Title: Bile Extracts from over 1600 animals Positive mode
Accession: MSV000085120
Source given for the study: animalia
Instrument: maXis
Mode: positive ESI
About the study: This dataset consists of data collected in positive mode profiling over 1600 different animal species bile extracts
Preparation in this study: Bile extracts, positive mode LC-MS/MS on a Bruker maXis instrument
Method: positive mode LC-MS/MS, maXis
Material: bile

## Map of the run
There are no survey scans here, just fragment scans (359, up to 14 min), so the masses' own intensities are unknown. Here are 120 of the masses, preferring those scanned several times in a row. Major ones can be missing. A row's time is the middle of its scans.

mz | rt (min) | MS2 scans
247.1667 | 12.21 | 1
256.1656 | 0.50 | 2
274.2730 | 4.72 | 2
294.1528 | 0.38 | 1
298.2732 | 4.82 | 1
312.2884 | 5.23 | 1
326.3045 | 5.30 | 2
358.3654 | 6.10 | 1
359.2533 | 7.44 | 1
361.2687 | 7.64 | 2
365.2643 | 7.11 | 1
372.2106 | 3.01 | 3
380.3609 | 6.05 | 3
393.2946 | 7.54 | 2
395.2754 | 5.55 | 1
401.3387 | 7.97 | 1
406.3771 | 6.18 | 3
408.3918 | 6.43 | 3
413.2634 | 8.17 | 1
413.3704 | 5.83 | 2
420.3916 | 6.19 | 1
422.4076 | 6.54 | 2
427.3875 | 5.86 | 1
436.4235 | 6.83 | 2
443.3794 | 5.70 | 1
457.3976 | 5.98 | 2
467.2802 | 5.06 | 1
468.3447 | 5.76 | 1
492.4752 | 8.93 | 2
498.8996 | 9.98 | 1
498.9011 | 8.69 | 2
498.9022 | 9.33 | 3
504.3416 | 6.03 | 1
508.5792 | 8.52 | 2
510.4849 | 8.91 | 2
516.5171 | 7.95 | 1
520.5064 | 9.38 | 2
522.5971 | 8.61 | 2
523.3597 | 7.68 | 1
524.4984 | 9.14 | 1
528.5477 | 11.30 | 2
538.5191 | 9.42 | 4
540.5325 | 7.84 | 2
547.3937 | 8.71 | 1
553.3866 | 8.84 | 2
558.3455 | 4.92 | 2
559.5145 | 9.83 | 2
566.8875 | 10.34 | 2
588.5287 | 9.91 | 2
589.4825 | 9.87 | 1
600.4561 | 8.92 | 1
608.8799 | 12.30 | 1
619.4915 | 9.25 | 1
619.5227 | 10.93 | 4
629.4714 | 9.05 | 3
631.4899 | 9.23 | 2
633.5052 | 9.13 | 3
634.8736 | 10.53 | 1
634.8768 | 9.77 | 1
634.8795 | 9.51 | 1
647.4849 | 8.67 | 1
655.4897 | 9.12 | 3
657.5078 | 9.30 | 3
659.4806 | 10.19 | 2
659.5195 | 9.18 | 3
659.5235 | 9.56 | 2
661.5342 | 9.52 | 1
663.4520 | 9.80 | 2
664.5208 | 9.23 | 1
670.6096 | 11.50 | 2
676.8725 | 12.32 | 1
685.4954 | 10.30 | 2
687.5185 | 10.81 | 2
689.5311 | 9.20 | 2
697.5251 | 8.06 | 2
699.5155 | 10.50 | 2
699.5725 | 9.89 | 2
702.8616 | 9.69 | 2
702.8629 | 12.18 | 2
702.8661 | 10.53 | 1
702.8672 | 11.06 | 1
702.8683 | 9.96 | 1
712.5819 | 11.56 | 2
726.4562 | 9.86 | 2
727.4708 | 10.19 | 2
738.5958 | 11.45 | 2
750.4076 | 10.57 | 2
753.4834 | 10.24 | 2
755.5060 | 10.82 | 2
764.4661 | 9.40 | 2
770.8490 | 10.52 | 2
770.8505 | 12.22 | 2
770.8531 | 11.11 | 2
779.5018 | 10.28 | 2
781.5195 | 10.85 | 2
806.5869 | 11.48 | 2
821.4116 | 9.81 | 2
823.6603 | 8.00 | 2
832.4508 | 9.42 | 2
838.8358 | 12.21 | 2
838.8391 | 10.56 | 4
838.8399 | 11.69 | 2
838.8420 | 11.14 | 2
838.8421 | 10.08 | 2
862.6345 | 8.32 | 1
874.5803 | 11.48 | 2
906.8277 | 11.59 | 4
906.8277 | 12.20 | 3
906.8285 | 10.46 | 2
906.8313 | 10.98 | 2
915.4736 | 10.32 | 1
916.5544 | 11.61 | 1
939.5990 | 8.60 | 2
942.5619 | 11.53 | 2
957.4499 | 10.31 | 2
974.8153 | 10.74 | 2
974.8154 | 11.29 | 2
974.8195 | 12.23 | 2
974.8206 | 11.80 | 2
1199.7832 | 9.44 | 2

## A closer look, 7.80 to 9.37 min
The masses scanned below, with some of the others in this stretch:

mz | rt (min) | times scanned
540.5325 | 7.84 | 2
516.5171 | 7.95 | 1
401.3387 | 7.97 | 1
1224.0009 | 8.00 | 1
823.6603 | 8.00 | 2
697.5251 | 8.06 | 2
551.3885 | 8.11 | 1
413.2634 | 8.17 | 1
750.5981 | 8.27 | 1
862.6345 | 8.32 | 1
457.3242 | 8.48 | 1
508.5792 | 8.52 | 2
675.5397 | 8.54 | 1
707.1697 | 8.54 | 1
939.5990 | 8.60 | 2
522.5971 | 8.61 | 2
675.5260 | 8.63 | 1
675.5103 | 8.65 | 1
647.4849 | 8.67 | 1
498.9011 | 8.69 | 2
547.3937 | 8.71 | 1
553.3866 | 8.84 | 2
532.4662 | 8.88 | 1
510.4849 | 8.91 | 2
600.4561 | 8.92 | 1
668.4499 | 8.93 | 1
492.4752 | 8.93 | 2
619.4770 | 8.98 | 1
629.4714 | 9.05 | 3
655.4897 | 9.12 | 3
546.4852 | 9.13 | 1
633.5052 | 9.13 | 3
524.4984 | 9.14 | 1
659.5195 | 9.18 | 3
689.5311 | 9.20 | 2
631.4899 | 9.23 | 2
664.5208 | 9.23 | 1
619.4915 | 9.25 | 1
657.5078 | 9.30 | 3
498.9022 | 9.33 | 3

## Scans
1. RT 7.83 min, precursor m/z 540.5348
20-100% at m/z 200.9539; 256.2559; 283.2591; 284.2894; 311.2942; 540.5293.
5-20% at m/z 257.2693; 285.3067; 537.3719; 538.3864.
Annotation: Ion formula probably C34H70NO3+. A better scan would help confirm this. Some main peaks are unassigned, so the spectrum may be mixed.

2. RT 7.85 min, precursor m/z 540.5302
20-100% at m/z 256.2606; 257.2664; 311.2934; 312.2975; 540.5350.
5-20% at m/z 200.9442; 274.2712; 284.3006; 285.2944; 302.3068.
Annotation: Ion formula probably C34H70NO3+. A better scan would help confirm this. Estimated probability 0.76.
Fragment ions: 256.2606 C16H34NO+ | 274.2712 C16H36NO2+ | 302.3068 C18H40NO2+ | 311.2934 C20H39O2+ | 540.5350 precursor

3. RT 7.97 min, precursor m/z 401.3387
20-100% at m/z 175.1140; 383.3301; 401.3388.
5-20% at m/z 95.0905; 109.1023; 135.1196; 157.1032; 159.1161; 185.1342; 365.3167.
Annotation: The ion is C27H45O2+.

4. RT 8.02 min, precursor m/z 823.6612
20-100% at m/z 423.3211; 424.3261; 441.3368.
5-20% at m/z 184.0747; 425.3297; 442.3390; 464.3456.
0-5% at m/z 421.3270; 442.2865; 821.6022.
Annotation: The ion is C54H88NaO4+. Estimated probability 0.94. Class: Steroids and steroid derivatives.

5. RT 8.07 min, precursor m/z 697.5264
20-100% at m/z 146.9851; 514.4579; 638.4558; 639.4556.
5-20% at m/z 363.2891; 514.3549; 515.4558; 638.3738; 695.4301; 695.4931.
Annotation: C37H75N2NaO6P+; most likely C37H75N2O6P as [M+Na]+. No structure assigned. Estimated probability 0.93.
Fragment ions: 146.9851 C4H4O4P+ | 638.4558 C34H66NNaO6P+ (C3H9N lost)

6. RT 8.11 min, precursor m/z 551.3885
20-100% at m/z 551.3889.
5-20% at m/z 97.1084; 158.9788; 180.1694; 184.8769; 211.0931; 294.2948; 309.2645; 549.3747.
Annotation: Ion formula probably C30H56NaO7+. A better scan would help confirm this.

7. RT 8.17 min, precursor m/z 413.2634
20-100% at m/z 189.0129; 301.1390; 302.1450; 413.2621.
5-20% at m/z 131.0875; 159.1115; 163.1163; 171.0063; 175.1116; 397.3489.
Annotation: [M+Na]+ of C24H38O4; a weak lead is Diisooctyl phthalate, CC(C)CCCCCOC(=O)c1ccccc1C(=O)OCCCCCC(C)C or something close to it.

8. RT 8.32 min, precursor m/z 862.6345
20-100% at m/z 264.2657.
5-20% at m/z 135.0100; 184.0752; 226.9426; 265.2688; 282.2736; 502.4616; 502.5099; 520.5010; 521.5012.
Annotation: Probably PC 42:6, C50H88NO8P, as [M+H]+. A better scan would help confirm this. Estimated probability 0.71.
Fragment ions: 184.0752 C12H10NO+ | 264.2657 C18H34N+ | 502.4616 C33H60NO2+

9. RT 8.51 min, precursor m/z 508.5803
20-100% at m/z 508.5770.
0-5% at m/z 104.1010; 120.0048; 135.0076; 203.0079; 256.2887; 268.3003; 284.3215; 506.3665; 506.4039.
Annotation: Ion formula probably C35H74N+. A better scan would help confirm this.

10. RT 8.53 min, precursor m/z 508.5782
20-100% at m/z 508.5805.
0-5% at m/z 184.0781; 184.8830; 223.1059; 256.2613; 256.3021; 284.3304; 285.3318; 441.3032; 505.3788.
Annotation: Ion formula probably C35H74N+. A better scan would help confirm this.

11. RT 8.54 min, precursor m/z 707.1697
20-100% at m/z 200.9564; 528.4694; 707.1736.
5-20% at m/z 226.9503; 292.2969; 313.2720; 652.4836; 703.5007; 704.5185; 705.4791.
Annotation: Likely siloxane background ion. A better scan would help confirm this. Estimated probability 0.93.

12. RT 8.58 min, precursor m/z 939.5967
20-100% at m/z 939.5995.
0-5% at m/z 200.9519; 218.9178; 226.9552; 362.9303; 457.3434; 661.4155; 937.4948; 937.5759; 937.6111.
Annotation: Ion formula probably C51H88O13P+. A better scan would help confirm this.

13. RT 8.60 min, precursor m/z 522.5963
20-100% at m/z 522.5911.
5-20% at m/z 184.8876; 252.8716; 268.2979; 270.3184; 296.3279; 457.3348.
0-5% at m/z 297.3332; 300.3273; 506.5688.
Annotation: Ion formula probably C36H76N+.

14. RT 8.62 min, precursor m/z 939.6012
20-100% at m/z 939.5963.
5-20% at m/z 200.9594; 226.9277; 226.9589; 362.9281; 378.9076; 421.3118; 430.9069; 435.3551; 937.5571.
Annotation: A weak lead: PI 42:6, C51H87O13P, [M+H]+. A better scan would help confirm this. Estimated probability 0.68.
Fragment ions: 435.3551 C24H52O4P+ | 939.5963 precursor

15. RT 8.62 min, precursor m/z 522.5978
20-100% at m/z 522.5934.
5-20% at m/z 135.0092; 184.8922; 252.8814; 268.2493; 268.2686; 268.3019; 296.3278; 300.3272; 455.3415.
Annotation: Ion formula probably C36H76N+. A better scan would help confirm this.

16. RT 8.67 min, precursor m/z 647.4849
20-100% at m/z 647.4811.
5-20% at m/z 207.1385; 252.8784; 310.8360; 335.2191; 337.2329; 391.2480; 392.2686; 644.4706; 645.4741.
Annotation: The ion is C37H68NaO7+. A better scan would help confirm this.

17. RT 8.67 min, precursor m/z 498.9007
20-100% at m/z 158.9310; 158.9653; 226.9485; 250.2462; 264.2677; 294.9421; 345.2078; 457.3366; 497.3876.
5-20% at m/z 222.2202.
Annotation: Likely salt cluster ion. A better scan would help confirm this. Estimated probability 0.78.

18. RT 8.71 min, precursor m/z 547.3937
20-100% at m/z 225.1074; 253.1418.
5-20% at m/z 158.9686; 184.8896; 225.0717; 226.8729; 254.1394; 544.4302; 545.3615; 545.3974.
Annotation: Ion formula probably C33H55O6+. A better scan would help confirm this. Some main peaks are unassigned, so the spectrum may be mixed.

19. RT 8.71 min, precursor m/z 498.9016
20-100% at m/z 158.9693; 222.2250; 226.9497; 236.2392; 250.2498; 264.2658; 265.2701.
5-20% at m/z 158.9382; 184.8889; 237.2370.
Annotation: Likely salt cluster ion. A better scan would help confirm this. Estimated probability 0.78.

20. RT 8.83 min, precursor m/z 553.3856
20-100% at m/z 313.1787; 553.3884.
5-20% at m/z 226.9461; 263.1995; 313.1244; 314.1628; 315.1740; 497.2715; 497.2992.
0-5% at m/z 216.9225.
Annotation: [M+Na]+ of C33H54O5; a weak lead is vitamin e succinate, Cc1c(C)c2c(c(C)c1OC(=O)CCC(=O)O)CCC(C)(CCCC(C)CCCC(C)CCCC(C)C)O2 or something close to it. Estimated probability 0.56.
Possible structures for C33H54O5 [M+Na]+ (probability): vitamin e succinate, Cc1c(C)c2c(c(C)c1OC(=O)CCC(=O)O)CCC(C)(CCCC(C)CCCC(C)CCCC(C)C)O2 0.34 | other 0.66

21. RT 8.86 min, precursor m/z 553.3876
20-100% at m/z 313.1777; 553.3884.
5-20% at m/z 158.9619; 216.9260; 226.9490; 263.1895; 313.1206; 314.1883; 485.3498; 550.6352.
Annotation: Ion formula probably C30H58NaO5S+. A better scan would help confirm this. Estimated probability 0.69.
Possible structures for C30H58O5S [M+Na]+ (probability): Didodecyl 3,3'-sulphinylbispropionate, CCCCCCCCCCCCOC(=O)CC[S+]([O-])CCC(=O)OCCCCCCCCCCCC 0.24 | other 0.76
Fragment ions: 313.1777 C15H30NaO3S+ | 553.3884 precursor

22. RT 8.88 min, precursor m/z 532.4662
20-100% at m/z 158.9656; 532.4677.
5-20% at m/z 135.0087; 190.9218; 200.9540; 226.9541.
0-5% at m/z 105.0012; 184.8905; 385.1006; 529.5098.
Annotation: Ion formula probably C34H62NO3+. A better scan would help confirm this.

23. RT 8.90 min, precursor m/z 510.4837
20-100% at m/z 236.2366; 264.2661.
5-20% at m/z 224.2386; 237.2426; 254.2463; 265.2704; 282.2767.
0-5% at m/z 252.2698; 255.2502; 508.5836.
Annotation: Cer 32:1;O2, C32H63NO3, [M+H]+; ceramide by its class-specific fragments.
Fragment ions: 224.2386 C15H30N+ | 236.2366 C16H30N+ | 252.2698 C17H34N+ | 254.2463 C16H32NO+ | 264.2661 C18H34N+ | 282.2767 C18H36NO+

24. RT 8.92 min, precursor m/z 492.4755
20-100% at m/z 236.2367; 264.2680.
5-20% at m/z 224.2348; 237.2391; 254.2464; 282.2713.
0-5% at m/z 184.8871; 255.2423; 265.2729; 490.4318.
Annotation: A weak lead: Cer 32:1;O2, C32H63NO3, [M+H-H2O]+. Estimated probability 0.65.
Fragment ions: 224.2348 C15H30N+ | 236.2367 C16H30N+ | 254.2464 C16H32NO+ | 264.2680 C18H34N+

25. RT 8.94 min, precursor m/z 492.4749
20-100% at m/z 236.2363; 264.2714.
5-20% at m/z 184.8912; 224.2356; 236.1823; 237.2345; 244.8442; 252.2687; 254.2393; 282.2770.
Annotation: A weak lead: Cer 32:1;O2, C32H63NO3, [M+H-H2O]+. This ion alone may not settle the call. Estimated probability 0.54.
Fragment ions: 224.2356 C15H30N+ | 236.2363 C16H30N+ | 252.2687 C17H34N+ | 282.2770 C18H36NO+

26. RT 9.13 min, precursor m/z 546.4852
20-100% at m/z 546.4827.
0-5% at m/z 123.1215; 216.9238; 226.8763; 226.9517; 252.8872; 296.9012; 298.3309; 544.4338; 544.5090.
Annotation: Ion formula probably C33H65NNaO3+. A better scan would help confirm this.

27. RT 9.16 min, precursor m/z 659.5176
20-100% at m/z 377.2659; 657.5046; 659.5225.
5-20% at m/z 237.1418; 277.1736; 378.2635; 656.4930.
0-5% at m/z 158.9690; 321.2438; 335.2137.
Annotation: Ion formula probably C39H72NaO6+. A better scan would help confirm this.

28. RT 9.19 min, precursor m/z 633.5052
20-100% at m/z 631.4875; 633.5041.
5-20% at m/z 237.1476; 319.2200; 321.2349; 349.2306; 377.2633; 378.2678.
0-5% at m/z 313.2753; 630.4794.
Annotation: Ion formula probably C39H69O6+. A better scan would help confirm this.

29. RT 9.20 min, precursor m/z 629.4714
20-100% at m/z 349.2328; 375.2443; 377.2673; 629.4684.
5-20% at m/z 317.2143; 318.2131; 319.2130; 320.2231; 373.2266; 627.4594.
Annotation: The ion is C37H66NaO6+. Estimated probability 0.92. Class: Glycerolipids. A better scan would help confirm this.
Fragment ions: 319.2130 C16H31O6+ | 349.2328 C19H34NaO4+ | 629.4684 precursor

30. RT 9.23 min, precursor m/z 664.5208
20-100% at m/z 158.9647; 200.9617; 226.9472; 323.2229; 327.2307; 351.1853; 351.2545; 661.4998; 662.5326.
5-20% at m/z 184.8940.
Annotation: Ion formula probably C38H72NaO7+. What was isolated is the M+1 isotope of that ion.

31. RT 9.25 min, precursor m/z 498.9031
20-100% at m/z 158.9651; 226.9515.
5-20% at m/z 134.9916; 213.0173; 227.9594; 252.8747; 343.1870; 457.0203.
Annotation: Likely salt cluster ion. Estimated probability 0.80.

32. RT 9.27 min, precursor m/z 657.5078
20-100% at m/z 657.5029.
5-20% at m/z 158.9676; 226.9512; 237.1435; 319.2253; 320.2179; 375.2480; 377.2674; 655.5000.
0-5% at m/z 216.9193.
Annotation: Ion formula probably C39H70NaO6+. A better scan would help confirm this. Estimated probability 0.81.
Fragment ions: 237.1435 C12H22NaO3+ | 375.2480 C21H36NaO4+ | 657.5029 precursor

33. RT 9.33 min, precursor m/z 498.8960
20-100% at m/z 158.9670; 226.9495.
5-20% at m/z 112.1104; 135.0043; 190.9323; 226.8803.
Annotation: Likely inorganic or metal-containing ion. Estimated probability 0.80.

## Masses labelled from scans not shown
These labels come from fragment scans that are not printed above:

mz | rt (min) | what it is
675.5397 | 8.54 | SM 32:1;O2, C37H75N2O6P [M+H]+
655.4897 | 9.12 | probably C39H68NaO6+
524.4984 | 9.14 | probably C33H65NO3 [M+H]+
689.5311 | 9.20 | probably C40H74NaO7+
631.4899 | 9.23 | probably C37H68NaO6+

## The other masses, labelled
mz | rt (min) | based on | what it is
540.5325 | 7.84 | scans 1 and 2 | tentatively C34H70NO3+ (the spectrum may be mixed)
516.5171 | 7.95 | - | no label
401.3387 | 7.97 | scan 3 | probably C27H45O2+
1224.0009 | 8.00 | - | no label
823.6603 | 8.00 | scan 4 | C54H88NaO4+
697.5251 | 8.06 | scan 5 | probably C37H75N2O6P [M+Na]+
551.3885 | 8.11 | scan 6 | tentatively C30H56NaO7+
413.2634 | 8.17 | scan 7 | tentatively Diisooctyl phthalate or an isomer, C24H38O4 [M+Na]+, usually a lab contaminant
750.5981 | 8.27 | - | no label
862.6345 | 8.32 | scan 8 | likely PC 42:6, C50H88NO8P [M+H]+
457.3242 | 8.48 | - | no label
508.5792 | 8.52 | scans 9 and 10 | tentatively C35H74N+
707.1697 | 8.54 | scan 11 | probably a siloxane background ion
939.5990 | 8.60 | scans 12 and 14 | tentatively PI 42:6, C51H87O13P [M+H]+
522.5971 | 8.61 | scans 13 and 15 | tentatively C36H76N+
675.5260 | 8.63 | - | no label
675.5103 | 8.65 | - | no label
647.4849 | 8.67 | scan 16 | probably C37H68NaO7+
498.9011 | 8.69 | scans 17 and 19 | probably a salt cluster ion
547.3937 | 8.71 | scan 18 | tentatively C33H55O6+ (the spectrum may be mixed)
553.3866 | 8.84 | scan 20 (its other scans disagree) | tentatively vitamin e succinate or an isomer, C33H54O5 [M+Na]+
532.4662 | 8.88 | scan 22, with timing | tentatively C34H62NO3+, though it may just be [M+Na]+ of the molecule that gives 510.4849 (Cer 32:1;O2)
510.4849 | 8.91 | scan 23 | Cer 32:1;O2, C32H63NO3 [M+H]+
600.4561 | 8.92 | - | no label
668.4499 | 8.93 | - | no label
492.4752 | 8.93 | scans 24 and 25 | tentatively Cer 32:1;O2, C32H63NO3 [M+H-H2O]+
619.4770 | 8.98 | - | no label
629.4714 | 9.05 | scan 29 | probably C37H66NaO6+
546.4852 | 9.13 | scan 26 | tentatively C33H65NNaO3+
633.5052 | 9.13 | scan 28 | tentatively C39H69O6+
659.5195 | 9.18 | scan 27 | tentatively C39H72NaO6+
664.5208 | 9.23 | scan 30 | perhaps an isotope peak of C38H72NaO7+
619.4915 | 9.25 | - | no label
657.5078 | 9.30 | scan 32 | tentatively C39H70NaO6+
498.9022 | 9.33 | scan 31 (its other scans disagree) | probably a salt cluster ion